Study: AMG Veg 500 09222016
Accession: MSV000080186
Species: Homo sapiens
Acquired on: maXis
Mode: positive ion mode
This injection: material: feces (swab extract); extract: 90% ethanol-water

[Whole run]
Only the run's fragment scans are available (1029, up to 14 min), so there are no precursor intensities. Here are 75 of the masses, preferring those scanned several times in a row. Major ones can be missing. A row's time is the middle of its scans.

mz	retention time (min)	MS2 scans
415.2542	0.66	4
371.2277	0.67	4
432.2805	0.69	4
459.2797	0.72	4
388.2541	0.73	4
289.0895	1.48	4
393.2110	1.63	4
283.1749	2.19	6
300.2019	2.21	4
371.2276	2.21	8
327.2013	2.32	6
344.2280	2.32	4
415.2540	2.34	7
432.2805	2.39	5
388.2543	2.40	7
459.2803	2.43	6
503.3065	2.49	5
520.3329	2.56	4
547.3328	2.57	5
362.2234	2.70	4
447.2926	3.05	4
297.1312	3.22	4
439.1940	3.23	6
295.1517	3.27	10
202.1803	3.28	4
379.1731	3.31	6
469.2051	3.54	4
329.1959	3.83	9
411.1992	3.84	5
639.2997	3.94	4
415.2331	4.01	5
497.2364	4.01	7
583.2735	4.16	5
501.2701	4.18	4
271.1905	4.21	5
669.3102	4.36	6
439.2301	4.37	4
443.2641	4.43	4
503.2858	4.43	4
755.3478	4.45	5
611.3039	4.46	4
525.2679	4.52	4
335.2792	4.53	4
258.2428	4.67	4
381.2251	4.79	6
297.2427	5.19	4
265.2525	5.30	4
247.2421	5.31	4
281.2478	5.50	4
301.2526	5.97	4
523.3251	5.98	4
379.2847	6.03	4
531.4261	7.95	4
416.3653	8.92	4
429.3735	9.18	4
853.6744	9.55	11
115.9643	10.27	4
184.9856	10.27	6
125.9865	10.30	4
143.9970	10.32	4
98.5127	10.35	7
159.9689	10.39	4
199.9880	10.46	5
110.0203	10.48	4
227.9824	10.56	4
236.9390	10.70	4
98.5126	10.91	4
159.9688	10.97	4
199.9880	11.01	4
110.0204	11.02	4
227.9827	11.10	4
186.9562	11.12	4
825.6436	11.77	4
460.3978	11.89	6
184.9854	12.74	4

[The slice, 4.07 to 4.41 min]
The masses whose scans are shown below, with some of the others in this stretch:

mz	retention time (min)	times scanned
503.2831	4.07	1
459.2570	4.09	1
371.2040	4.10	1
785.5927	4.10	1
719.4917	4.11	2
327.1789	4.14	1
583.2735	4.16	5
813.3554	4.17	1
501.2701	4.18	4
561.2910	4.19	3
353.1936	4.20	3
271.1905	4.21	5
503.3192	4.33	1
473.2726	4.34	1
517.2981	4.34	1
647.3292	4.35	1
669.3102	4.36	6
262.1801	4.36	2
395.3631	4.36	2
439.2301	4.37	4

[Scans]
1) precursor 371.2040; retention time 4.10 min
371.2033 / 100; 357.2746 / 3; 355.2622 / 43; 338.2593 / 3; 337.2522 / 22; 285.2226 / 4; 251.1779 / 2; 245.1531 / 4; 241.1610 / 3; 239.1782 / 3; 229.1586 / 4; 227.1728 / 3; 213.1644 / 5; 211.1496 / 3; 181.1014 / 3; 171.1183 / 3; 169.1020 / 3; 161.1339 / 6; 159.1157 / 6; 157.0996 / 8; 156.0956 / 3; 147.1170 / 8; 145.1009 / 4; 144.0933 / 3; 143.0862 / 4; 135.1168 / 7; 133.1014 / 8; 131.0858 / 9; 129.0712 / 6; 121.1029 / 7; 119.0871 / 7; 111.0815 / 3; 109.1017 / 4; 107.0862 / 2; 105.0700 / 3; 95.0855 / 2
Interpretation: Ion formula probably C17H32NaO7+. This ion alone may not settle the call.

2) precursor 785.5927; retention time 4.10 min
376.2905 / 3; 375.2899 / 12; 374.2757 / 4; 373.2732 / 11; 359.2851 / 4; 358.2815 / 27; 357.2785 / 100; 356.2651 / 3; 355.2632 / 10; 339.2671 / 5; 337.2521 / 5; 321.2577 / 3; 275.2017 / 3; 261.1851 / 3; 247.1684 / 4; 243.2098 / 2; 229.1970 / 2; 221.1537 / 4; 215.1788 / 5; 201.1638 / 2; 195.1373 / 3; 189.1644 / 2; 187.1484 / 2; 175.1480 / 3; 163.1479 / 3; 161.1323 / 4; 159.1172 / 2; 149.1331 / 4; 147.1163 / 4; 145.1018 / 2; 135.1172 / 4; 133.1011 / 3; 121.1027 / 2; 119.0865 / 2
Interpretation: Composition C48H81O8+; not identified further. (p = 1.00). Class: Steroids and steroid derivatives.
Peaks: 375.2899 C24H39O3+ | 373.2732 C24H37O3+ | 357.2785 C24H37O2+ | 355.2632 C24H35O2+ | 337.2521 C24H33O+ | 215.1788 C16H23+ | 161.1323 C12H17+ | 147.1163 C11H15+ | 135.1172 C10H15+

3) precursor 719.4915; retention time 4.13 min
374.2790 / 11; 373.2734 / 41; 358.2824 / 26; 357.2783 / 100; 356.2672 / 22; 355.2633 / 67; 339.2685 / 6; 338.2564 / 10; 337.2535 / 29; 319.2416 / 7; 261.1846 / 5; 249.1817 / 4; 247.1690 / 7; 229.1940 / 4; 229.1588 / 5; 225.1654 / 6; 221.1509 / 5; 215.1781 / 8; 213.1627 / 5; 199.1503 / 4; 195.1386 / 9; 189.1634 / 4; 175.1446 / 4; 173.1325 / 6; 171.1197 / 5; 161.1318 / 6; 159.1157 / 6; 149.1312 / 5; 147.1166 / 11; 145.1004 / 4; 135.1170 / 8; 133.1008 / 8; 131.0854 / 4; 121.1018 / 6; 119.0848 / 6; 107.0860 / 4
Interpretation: Low-mass fragments fit 173.1325 C13H17+, 147.1166 C11H15+, 135.1170 C10H15+, 133.1008 C10H13+, 121.1018 C9H13+.

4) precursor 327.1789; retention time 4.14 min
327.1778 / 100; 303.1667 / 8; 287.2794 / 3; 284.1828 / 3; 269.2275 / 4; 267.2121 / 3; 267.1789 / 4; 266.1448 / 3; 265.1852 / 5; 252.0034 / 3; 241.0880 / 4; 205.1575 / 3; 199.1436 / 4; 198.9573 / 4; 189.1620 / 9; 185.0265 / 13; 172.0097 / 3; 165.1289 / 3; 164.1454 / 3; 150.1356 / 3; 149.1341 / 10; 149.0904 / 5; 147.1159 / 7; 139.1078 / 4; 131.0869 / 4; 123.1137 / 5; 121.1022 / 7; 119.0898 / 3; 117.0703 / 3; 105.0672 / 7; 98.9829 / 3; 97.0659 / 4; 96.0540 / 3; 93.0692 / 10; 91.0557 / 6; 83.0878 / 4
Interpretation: Losses from the precursor: C6H12O6 to 147.1159. Low-mass fragments fit 117.0703 C9H9+.

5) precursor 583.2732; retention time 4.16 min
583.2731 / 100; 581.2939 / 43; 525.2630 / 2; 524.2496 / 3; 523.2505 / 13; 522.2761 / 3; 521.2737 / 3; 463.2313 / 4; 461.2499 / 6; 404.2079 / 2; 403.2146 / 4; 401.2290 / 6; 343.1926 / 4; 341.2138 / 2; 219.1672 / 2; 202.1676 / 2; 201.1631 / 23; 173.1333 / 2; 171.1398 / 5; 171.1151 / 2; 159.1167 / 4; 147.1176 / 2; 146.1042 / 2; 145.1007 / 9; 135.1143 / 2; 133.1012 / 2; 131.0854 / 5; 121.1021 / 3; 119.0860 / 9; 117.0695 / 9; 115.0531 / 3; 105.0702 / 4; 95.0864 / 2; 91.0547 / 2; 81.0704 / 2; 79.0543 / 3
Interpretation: Low-mass fragments fit 173.1333 C13H17+, 159.1167 C12H15+, 145.1007 C11H13+, 133.1012 C10H13+, 131.0854 C10H11+, 121.1021 C9H13+, 119.0860 C9H11+, 117.0695 C9H9+, 105.0702 C8H9+, 95.0864 C7H11+, 91.0547 C7H7+, 81.0704 C6H9+, 79.0543 C6H7+.

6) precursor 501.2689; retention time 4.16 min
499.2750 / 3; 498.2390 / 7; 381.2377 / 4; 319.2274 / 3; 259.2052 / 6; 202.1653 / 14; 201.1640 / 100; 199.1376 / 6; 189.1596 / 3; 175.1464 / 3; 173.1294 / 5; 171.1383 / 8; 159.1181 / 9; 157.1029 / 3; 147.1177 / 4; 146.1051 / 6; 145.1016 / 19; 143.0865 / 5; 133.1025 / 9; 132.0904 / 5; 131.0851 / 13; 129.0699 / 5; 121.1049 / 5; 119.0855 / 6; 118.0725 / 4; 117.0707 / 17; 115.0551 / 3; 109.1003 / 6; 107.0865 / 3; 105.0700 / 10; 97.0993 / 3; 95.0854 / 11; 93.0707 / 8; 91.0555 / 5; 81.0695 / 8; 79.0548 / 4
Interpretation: Ion C25H41O10+, likely [M+H]+ of C25H40O10; structure open. (p = 0.80).
Peaks: 259.2052 C18H27O+ | 201.1640 C15H21+ | 171.1383 C10H19O2+ | 145.1016 C11H13+ | 143.0865 C11H11+ | 131.0851 C10H11+ | 129.0699 C10H9+ | 119.0855 C9H11+ | 117.0707 C9H9+ | 105.0700 C8H9+ | 95.0854 C7H11+ | 93.0707 C7H9+ | 81.0695 C6H9+ | 79.0548 C6H7+

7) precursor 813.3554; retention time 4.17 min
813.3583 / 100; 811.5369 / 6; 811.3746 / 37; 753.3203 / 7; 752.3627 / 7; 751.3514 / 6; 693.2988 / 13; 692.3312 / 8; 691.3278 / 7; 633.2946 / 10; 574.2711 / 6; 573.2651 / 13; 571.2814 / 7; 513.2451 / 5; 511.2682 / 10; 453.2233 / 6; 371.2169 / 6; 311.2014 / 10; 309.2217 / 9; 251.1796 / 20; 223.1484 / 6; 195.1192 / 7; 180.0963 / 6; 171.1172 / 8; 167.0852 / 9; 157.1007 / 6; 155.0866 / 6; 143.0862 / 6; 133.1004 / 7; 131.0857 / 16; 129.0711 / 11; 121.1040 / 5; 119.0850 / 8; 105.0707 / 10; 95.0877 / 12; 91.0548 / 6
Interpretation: Losses from the precursor: C6H12O6 to 633.2946. Low-mass fragments fit 171.1172 C13H15+, 157.1007 C12H13+, 143.0862 C11H11+, 131.0857 C10H11+, 105.0707 C8H9+, 91.0548 C7H7+. Possible markers: 91.0548 (benzyl or tropylium).

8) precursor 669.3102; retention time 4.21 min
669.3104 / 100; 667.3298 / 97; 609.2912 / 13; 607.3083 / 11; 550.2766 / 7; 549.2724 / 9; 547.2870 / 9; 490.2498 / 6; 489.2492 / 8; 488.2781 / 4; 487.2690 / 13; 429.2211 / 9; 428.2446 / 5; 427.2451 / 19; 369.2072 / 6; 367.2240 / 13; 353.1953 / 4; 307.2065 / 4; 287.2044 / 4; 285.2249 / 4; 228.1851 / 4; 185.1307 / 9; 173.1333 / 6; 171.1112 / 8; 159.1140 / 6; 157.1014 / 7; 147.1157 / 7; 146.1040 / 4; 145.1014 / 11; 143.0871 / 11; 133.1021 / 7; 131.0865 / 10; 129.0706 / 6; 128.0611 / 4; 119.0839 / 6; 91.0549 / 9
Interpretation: Losses from the precursor: C2H4O2 to 609.2912. Low-mass fragments fit 173.1333 C13H17+, 157.1014 C12H13+, 145.1014 C11H13+, 129.0706 C10H9+, 91.0549 C7H7+.

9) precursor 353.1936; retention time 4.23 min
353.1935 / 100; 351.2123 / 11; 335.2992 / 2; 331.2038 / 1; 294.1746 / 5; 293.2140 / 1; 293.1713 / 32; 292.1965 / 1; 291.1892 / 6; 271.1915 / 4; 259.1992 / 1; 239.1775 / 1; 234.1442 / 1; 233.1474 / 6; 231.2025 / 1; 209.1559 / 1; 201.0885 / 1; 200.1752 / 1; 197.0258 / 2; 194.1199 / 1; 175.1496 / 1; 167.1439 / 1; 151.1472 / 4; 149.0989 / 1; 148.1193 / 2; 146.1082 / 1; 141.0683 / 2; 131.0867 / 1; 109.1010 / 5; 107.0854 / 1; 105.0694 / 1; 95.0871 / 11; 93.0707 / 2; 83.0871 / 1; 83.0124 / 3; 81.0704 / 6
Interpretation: Ion formula probably C17H30NaO6+. This scan alone may not settle the call.

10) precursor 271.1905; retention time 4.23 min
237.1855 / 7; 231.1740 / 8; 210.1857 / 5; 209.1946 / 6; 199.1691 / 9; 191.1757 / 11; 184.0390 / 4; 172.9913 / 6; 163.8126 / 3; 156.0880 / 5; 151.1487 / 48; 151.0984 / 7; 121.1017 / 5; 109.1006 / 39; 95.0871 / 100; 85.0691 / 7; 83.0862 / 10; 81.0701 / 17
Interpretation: Ion C15H27O4+, likely [M+H]+ of C15H26O4; structure open. This scan alone may not settle the call. (p = 0.84).
Peaks: 199.1691 C12H23O2+ loss of C3H4O2 | 151.1487 C11H19+ loss of C4H8O4 | 121.1017 C9H13+ loss of C6H14O4 | 109.1006 C8H13+ loss of C7H14O4 | 83.0862 C6H11+ loss of C9H16O4 | 81.0701 C6H9+ loss of C9H18O4

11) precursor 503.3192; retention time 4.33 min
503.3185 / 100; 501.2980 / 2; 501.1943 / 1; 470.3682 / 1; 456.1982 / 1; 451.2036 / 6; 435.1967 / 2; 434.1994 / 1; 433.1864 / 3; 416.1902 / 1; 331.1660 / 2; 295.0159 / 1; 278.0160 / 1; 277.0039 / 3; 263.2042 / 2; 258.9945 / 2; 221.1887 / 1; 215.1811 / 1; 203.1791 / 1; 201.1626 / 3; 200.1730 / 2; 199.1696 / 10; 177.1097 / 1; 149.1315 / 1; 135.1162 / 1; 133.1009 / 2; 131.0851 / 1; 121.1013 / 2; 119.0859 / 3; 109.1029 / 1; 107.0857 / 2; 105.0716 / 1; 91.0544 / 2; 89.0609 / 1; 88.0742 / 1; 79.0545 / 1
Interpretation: Low-mass fragments fit 133.1009 C10H13+, 131.0851 C10H11+, 121.1013 C9H13+, 119.0859 C9H11+, 107.0857 C8H11+, 91.0544 C7H7+, 79.0545 C6H7+. Possible markers: 91.0544 (benzyl or tropylium).

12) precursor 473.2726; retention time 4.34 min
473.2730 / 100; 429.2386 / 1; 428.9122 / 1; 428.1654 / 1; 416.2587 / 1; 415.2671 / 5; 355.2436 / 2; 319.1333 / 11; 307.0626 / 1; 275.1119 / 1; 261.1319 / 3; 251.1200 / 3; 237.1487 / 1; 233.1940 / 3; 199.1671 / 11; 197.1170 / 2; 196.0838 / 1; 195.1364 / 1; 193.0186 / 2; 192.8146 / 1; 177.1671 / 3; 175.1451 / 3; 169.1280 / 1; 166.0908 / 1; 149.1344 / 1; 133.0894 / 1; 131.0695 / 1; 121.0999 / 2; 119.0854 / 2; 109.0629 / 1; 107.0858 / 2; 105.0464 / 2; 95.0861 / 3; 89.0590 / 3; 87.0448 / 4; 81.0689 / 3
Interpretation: Low-mass fragments fit 119.0854 C9H11+, 107.0858 C8H11+, 95.0861 C7H11+, 87.0448 C4H7O2+.

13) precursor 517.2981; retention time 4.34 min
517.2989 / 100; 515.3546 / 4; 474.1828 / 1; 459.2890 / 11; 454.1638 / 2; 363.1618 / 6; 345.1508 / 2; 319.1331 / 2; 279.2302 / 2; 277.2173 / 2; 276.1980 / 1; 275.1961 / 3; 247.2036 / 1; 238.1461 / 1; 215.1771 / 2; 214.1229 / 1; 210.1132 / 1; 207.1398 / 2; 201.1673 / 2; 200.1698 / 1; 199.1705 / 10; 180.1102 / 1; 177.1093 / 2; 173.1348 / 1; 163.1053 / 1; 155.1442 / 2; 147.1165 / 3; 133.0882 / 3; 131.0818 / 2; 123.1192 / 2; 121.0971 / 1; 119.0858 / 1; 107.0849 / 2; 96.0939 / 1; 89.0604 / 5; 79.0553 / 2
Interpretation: Ion formula probably C22H41N6O8+. The call may need more than this one scan. (p = 0.63).
Peaks: 517.2989 precursor | 363.1618 C12H23N6O7+ loss of C10H18O | 345.1508 C12H21N6O6+ loss of C10H20O2 | 279.2302 C14H27N6+ | 277.2173 C18H29O2+ | 275.1961 C13H27N2O4+ | 247.2036 C15H25N3+• | 238.1461 C16H18N2+• | 214.1229 C14H16NO+ | 210.1132 C11H16NO3+ | 199.1705 C12H23O2+ | 155.1442 C10H19O+ | 147.1165 C11H15+ | 133.0882 C9H11N+• | 131.0818 C5H11N2O2+ | 121.0971 C4H13N2O2+ | 119.0858 C9H11+ | 107.0849 C8H11+ | 89.0604 C4H9O2+ | 79.0553 C6H7+

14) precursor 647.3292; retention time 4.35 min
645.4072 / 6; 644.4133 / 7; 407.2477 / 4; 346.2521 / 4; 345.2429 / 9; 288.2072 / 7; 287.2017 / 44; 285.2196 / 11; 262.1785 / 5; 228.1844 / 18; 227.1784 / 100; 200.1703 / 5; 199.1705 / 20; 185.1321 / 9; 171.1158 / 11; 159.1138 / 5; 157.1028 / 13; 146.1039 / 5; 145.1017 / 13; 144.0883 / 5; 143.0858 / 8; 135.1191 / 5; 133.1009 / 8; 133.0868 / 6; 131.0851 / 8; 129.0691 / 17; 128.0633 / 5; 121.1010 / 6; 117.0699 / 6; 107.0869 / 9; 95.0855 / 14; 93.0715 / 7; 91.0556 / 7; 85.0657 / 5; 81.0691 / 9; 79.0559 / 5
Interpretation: Low-mass fragments fit 145.1017 C11H13+, 143.0858 C11H11+, 133.1009 C10H13+, 133.0868 C6H13O3+, 131.0851 C10H11+, 121.1010 C9H13+, 117.0699 C9H9+, 95.0855 C7H11+.

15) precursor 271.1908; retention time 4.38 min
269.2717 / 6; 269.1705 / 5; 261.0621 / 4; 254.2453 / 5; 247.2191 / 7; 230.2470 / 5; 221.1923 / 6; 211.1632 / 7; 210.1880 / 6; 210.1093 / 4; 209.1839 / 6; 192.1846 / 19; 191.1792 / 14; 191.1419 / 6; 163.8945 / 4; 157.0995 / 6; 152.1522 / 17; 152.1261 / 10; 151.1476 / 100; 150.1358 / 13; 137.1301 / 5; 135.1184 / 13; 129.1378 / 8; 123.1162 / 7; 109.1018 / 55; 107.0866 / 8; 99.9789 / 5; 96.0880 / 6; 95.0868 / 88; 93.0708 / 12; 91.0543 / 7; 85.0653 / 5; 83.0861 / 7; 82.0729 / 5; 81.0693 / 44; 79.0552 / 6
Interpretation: Ion C15H27O4+, likely [M+H]+ of C15H26O4; structure open. This scan alone may not settle the call. (p = 0.84).
Peaks: 191.1792 C14H23+ loss of CH4O4 | 151.1476 C11H19+ loss of C4H8O4 | 123.1162 C9H15+ loss of C6H12O4 | 109.1018 C8H13+ loss of C7H14O4 | 107.0866 C8H11+ loss of C7H16O4 | 93.0708 C7H9+ loss of C8H18O4 | 91.0543 C7H7+ | 85.0653 C5H9O+ loss of C10H18O3 | 83.0861 C6H11+ loss of C9H16O4 | 81.0693 C6H9+ loss of C9H18O4 | 79.0552 C6H7+ loss of C9H20O4

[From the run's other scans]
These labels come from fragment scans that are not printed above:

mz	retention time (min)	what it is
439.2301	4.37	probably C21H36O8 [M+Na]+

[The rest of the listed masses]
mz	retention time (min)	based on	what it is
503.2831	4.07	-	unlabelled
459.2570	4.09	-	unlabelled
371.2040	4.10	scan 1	tentatively C17H32NaO7+
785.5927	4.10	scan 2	C48H81O8+
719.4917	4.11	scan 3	unlabelled
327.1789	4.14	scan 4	unlabelled
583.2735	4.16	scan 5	unlabelled
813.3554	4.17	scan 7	unlabelled
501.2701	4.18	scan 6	probably C25H40O10 [M+H]+
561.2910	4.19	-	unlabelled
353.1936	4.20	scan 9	tentatively C17H30NaO6+
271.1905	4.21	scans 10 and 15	probably C15H26O4 [M+H]+
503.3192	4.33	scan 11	unlabelled
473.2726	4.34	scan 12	unlabelled
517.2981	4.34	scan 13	tentatively C22H41N6O8+
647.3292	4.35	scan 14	unlabelled
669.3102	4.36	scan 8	unlabelled
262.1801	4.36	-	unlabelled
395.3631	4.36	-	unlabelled